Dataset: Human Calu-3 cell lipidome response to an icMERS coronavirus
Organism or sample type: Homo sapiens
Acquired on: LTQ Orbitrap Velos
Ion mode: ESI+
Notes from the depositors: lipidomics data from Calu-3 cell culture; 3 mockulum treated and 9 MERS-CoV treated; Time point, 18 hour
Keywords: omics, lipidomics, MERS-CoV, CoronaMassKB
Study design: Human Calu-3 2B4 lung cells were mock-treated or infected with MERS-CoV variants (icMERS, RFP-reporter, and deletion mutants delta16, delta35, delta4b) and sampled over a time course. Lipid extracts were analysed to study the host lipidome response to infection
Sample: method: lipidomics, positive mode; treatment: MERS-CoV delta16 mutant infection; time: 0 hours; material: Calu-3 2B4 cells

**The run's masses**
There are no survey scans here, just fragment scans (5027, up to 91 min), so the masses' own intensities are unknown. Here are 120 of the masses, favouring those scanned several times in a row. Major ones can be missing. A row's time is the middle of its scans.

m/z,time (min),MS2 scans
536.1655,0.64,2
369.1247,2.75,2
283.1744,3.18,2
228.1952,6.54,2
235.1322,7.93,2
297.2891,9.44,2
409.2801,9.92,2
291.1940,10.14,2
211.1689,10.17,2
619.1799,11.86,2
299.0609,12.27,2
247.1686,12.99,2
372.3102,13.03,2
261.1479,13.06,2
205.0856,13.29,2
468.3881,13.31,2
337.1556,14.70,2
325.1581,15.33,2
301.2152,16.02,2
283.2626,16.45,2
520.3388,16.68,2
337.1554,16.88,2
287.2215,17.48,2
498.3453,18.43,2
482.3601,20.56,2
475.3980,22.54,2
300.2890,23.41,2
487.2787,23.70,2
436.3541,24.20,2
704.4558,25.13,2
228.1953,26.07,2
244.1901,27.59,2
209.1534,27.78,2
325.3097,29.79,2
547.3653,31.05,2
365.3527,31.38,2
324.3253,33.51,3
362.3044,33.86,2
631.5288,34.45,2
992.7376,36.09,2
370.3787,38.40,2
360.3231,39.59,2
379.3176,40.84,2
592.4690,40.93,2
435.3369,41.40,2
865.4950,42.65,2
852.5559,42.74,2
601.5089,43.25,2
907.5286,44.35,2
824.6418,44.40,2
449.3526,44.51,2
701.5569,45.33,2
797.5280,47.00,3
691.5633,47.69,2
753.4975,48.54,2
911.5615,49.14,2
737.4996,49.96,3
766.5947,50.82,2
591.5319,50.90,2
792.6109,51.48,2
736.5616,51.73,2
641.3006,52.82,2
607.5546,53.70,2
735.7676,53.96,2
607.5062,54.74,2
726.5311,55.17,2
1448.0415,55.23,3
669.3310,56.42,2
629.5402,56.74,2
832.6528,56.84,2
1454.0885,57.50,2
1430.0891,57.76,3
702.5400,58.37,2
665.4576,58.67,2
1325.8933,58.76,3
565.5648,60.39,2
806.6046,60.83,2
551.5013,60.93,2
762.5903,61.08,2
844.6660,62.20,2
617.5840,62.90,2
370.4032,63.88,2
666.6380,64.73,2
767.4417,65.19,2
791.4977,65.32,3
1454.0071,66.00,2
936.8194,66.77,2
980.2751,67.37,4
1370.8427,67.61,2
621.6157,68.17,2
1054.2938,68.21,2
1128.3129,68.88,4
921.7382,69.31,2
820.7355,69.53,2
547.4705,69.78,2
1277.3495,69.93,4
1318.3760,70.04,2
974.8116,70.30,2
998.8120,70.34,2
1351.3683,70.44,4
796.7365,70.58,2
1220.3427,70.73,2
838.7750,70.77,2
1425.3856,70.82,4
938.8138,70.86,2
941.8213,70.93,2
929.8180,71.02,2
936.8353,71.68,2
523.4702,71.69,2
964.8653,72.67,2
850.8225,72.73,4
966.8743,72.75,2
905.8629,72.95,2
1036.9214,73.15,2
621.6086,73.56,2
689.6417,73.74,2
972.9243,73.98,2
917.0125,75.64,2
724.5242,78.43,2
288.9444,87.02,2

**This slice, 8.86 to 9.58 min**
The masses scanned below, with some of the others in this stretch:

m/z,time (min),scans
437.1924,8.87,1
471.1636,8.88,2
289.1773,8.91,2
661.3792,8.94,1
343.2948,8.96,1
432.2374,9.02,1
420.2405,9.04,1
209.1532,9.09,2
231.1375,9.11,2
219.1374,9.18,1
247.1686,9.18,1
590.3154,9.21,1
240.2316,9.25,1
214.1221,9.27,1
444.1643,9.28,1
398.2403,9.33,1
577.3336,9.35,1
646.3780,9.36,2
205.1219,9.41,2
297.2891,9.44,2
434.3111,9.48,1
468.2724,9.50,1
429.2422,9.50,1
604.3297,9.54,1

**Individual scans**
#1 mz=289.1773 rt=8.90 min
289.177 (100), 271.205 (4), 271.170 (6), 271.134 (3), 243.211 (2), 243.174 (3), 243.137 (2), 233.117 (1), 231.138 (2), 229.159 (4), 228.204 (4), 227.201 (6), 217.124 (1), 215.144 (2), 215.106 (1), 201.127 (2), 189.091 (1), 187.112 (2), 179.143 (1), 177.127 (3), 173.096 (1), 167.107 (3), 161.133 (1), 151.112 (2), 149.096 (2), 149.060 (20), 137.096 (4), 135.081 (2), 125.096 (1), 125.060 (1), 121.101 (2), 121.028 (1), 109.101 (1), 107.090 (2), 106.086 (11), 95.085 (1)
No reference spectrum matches. No formula scored well. Neutral losses: C2H6O to 243.137. Fragments with one fitting formula: 161.133 C12H17+, 151.112 C10H15O+, 149.096 C10H13O+, 137.096 C9H13O+, 135.081 C9H11O+, 125.060 C7H9O2+, 121.101 C9H13+, 109.101 C8H13+, 106.086 C4H12NO2+, 95.085 C7H11+.

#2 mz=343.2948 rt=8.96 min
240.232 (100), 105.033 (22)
The ion is C19H39N2O3+. Estimated probability 0.99. Likely class: Carboxylic acids and derivatives.
Annotated peaks:
  m/z 105.033 C7H5O+
  m/z 240.232 C15H30NO+

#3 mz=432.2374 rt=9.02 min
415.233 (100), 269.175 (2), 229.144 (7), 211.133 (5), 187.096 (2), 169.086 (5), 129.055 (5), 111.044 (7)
Ion formula probably C24H34NO6+. This ion alone may not settle the call.

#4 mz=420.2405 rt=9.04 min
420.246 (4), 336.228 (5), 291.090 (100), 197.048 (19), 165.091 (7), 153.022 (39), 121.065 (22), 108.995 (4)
Ion C20H38NO6S+, likely [M+NH4]+ of C20H34O6S; structure open. Estimated probability 0.99. Likely class: Benzene and substituted derivatives.
Annotated peaks:
  m/z 121.065 C8H9O+
  m/z 153.022 C4H9O4S+
  m/z 165.091 C10H13O2+
  m/z 197.048 C6H13O5S+
  m/z 291.090 C12H19O6S+
  m/z 420.246 precursor
Candidates for C20H34O6S [M+NH4]+, with the chance of each:
  entsufon, CC(C)(C)CC(C)(C)c1ccc(OCCOCCOCCS(=O)(=O)O)cc1 59%
  not listed 41%

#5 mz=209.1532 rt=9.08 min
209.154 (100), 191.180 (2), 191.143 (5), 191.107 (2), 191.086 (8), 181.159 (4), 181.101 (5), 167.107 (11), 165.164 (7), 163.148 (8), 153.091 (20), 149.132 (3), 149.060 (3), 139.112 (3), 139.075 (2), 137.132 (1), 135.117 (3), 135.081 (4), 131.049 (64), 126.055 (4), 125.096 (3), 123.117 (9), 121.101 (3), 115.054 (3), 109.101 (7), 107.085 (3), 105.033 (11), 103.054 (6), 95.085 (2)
Ion C13H21O2+, likely [M+H]+ of C13H20O2; structure open. Estimated probability 0.85.
Annotated peaks:
  m/z 103.054 C8H7+
  m/z 105.033 C7H5O+
  m/z 107.085 C8H11+
  m/z 109.101 C8H13+
  m/z 121.101 C9H13+
  m/z 123.117 C9H15+
  m/z 125.096 C8H13O+
  m/z 135.081 C9H11O+
  m/z 135.117 C10H15+
  m/z 139.112 C9H15O+
  m/z 149.132 C11H17+
  m/z 153.091 C9H13O2+
  m/z 163.148 C12H19+
  m/z 165.164 C12H21+
  m/z 167.107 C10H15O2+
  m/z 181.159 C12H21O+
  m/z 191.143 C13H19O+
  m/z 209.154 precursor

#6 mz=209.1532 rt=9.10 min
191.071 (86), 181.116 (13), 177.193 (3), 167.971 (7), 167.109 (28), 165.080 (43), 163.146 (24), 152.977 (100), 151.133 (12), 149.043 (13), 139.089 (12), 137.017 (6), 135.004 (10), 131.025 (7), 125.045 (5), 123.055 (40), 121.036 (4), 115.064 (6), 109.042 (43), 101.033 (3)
The ion is C13H21O2+. This scan alone may not settle the call. Much of the strong signal is not assigned to this ion.

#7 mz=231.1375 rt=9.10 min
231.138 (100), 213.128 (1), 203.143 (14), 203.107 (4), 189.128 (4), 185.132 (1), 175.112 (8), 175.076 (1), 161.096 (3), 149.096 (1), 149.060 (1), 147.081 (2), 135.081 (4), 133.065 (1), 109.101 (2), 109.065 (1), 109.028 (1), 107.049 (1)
The ion is C15H19O2+. Estimated probability 1.00.
Annotated peaks:
  m/z 109.028 C6H5O2+
  m/z 109.065 C7H9O+
  m/z 109.101 C8H13+
  m/z 133.065 C9H9O+
  m/z 135.081 C9H11O+
  m/z 147.081 C10H11O+
  m/z 149.060 C9H9O2+
  m/z 149.096 C10H13O+
  m/z 161.096 C11H13O+
  m/z 175.076 C11H11O2+
  m/z 175.112 C12H15O+
  m/z 185.132 C14H17+
  m/z 189.128 C13H17O+
  m/z 203.107 C13H15O2+
  m/z 203.143 C14H19O+
  m/z 231.138 precursor

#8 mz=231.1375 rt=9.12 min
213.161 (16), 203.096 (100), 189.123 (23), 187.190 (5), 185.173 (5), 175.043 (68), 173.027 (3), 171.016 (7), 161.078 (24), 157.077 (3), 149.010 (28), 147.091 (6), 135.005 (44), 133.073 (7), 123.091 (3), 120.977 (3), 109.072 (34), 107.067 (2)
The ion is C15H19O2+. This scan alone may not settle the call. Much of the strong signal is not assigned to this ion.

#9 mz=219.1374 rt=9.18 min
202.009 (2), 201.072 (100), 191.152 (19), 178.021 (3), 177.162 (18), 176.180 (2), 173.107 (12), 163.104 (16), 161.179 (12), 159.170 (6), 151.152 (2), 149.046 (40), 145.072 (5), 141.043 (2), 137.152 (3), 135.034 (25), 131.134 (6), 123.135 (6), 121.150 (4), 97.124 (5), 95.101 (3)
The ion is C14H19O2+. This scan alone may not settle the call. Much of the strong signal is not assigned to this ion.

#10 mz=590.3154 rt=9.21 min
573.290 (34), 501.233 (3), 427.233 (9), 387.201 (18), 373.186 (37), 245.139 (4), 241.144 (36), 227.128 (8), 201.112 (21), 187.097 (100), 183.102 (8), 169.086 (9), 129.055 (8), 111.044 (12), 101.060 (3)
Ion C28H48NO12+, likely [M+NH4]+ of C28H44O12; structure open. Estimated probability 0.97.
Annotated peaks:
  m/z 111.044 C6H7O2+
  m/z 129.055 C6H9O3+
  m/z 169.086 C9H13O3+
  m/z 183.102 C10H15O3+
  m/z 187.097 C9H15O4+
  m/z 201.112 C10H17O4+
  m/z 227.128 C12H19O4+
  m/z 241.144 C13H21O4+
  m/z 245.139 C12H21O5+
  m/z 373.186 C18H29O8+
  m/z 387.201 C19H31O8+
  m/z 427.233 C22H35O8+
  m/z 573.290 C28H45O12+

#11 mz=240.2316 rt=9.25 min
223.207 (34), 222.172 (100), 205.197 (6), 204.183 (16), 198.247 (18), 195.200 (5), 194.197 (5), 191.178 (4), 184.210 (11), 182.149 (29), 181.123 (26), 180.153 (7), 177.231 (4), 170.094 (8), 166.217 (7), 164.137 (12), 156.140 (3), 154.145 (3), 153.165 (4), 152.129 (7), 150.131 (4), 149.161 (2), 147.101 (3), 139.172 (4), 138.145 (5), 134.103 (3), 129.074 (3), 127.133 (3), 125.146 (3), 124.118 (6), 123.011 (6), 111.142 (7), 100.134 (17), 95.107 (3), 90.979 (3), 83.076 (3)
Ion formula probably C15H30NO+. Much of the strong signal is not assigned to this ion.

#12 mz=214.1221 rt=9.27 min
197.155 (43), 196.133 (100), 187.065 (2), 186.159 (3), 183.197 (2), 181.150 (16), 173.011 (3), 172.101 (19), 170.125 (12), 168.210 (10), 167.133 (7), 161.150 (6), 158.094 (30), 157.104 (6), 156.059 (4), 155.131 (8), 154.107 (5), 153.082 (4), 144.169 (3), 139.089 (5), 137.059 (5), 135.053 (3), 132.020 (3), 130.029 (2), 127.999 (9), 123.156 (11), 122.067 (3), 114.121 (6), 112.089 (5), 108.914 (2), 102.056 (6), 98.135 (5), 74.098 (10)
The ion is C14H16NO+. This scan alone may not settle the call. Much of the strong signal is not assigned to this ion.

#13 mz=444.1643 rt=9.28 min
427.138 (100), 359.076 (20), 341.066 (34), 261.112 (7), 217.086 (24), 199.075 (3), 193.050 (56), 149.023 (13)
Ion C23H26NO8+, likely [M+NH4]+ of C23H22O8; structure open. Estimated probability 0.99.
Annotated peaks:
  m/z 149.023 C8H5O3+
  m/z 193.050 C10H9O4+
  m/z 217.086 C13H13O3+
  m/z 261.112 C15H17O4+
  m/z 341.066 C18H13O7+
  m/z 359.076 C18H15O8+
  m/z 427.138 C23H23O8+
Candidates for C23H22O8 [M+NH4]+, with the chance of each:
  O=C1OCCCCCOC(=O)c2ccc(cc2)C(=O)OCCOC(=O)c2ccc1cc2 (in silico) 10%
  CC1(C)COC(=O)c2ccc(cc2)C(=O)OCCOC(=O)c2ccc(cc2)C(=O)OC1 (in silico) 7%
  not listed 83%

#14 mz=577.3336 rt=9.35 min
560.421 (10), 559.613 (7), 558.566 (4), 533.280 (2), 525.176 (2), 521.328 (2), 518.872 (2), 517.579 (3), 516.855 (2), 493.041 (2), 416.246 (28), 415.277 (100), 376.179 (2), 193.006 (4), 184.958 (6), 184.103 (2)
The ion is C30H50NaO9+. This scan alone may not settle the call. Much of the strong signal is not assigned to this ion.

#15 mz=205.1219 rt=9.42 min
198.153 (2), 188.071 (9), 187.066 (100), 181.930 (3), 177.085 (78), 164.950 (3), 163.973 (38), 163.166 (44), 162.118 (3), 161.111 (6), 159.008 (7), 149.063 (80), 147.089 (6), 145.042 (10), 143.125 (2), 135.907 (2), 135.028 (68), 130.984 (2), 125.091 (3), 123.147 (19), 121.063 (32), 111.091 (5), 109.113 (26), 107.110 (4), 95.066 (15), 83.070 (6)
The ion is C13H17O2+. This scan alone may not settle the call. Much of the strong signal is not assigned to this ion.

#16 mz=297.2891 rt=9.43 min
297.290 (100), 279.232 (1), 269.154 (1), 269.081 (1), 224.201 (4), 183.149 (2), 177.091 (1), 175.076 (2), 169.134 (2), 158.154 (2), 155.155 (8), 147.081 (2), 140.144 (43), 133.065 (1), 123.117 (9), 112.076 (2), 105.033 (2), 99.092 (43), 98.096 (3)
Ion C18H37N2O+, likely [M+H]+ of C18H36N2O; structure open. Estimated probability 0.86.
Annotated peaks:
  m/z 98.096 C6H12N+
  m/z 99.092 C5H11N2+
  m/z 112.076 C6H10NO+
  m/z 123.117 C9H15+
  m/z 140.144 C9H18N+
  m/z 155.155 C9H19N2+
  m/z 158.154 C9H20NO+
  m/z 169.134 C9H17N2O+
  m/z 183.149 C10H19N2O+
  m/z 224.201 C14H26NO+
  m/z 297.290 precursor
Candidates for C18H36N2O [M+H]+, with the chance of each:
  N-(2,2,6,6-tetramethylpiperidin-4-yl)nonanamide, CCCCCCCCC(=O)NC1CC(C)(C)NC(C)(C)C1 16%
  CC1(C)CC(OC2CC(C)(C)NC(C)(C)C2)CC(C)(C)N1 14%
  CC1(C)CCCC(C)(C)N1N1C(C)(C)CC(O)CC1(C)C 10%
  not listed 60%

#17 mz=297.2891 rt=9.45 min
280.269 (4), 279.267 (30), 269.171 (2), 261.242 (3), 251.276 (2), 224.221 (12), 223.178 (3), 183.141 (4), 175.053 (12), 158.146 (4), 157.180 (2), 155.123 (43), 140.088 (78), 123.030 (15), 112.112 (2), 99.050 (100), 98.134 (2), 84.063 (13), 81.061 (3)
The ion is C18H37N2O+. This scan alone may not settle the call. Much of the strong signal is not assigned to this ion.

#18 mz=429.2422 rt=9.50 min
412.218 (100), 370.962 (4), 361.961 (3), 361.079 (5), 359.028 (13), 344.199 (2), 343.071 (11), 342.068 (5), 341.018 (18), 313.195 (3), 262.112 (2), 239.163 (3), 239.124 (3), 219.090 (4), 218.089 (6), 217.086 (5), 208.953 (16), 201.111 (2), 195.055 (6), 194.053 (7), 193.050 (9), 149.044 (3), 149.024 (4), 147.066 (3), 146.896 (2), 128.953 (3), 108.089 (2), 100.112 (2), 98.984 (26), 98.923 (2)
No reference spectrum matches. Ranked ion formulas (unconfirmed): C17H37N2O10+ 0.64. If C17H37N2O10+: assigned ions: 412.218 C17H34NO10+, 217.086 C13H13O3+, 195.055 C12H7N2O+, 193.050 C10H9O4+, 149.024 C8H5O3+. Neutral losses: NH3 to 412.218.

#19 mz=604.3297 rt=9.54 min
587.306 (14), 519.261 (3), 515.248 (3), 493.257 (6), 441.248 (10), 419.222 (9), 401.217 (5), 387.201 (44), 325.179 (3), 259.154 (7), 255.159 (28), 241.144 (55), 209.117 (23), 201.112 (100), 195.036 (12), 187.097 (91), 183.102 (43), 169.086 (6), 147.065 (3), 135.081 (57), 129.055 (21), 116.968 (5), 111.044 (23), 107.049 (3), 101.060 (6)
Ion formula probably C29H50NO12+. Estimated probability 0.60.
Annotated peaks:
  m/z 101.060 C5H9O2+
  m/z 111.044 C6H7O2+
  m/z 129.055 C6H9O3+
  m/z 135.081 C9H11O+
  m/z 169.086 C9H13O3+
  m/z 183.102 C10H15O3+
  m/z 187.097 C9H15O4+
  m/z 201.112 C10H17O4+
  m/z 209.117 C12H17O3+
  m/z 241.144 C13H21O4+
  m/z 255.159 C14H23O4+
  m/z 259.154 C13H23O5+
  m/z 387.201 C19H31O8+
  m/z 401.217 C20H33O8+
  m/z 441.248 C23H37O8+
  m/z 587.306 C29H47O12+

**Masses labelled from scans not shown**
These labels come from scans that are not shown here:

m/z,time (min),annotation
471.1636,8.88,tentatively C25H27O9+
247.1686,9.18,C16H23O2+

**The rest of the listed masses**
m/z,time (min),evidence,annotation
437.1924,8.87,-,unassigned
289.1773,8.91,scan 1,unassigned
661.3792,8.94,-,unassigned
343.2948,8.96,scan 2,C19H39N2O3+
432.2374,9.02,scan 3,tentatively C24H34NO6+
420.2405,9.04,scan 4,probably C20H34O6S [M+NH4]+
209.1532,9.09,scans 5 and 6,probably C13H20O2 [M+H]+
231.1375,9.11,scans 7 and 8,C15H19O2+
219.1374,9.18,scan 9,probably C14H19O2+ (the spectrum may be mixed)
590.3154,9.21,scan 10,probably C28H44O12 [M+NH4]+
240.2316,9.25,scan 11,tentatively C15H30NO+ (the spectrum may be mixed)
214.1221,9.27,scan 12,probably C14H16NO+ (the spectrum may be mixed)
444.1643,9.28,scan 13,probably C23H22O8 [M+NH4]+
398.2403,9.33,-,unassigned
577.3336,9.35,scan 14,probably C30H50NaO9+ (the spectrum may be mixed)
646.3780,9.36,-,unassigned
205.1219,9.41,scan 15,probably C13H17O2+ (the spectrum may be mixed)
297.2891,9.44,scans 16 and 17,probably C18H36N2O [M+H]+
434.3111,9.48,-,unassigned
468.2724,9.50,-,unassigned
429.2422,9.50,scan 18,unassigned
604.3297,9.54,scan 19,tentatively C29H50NO12+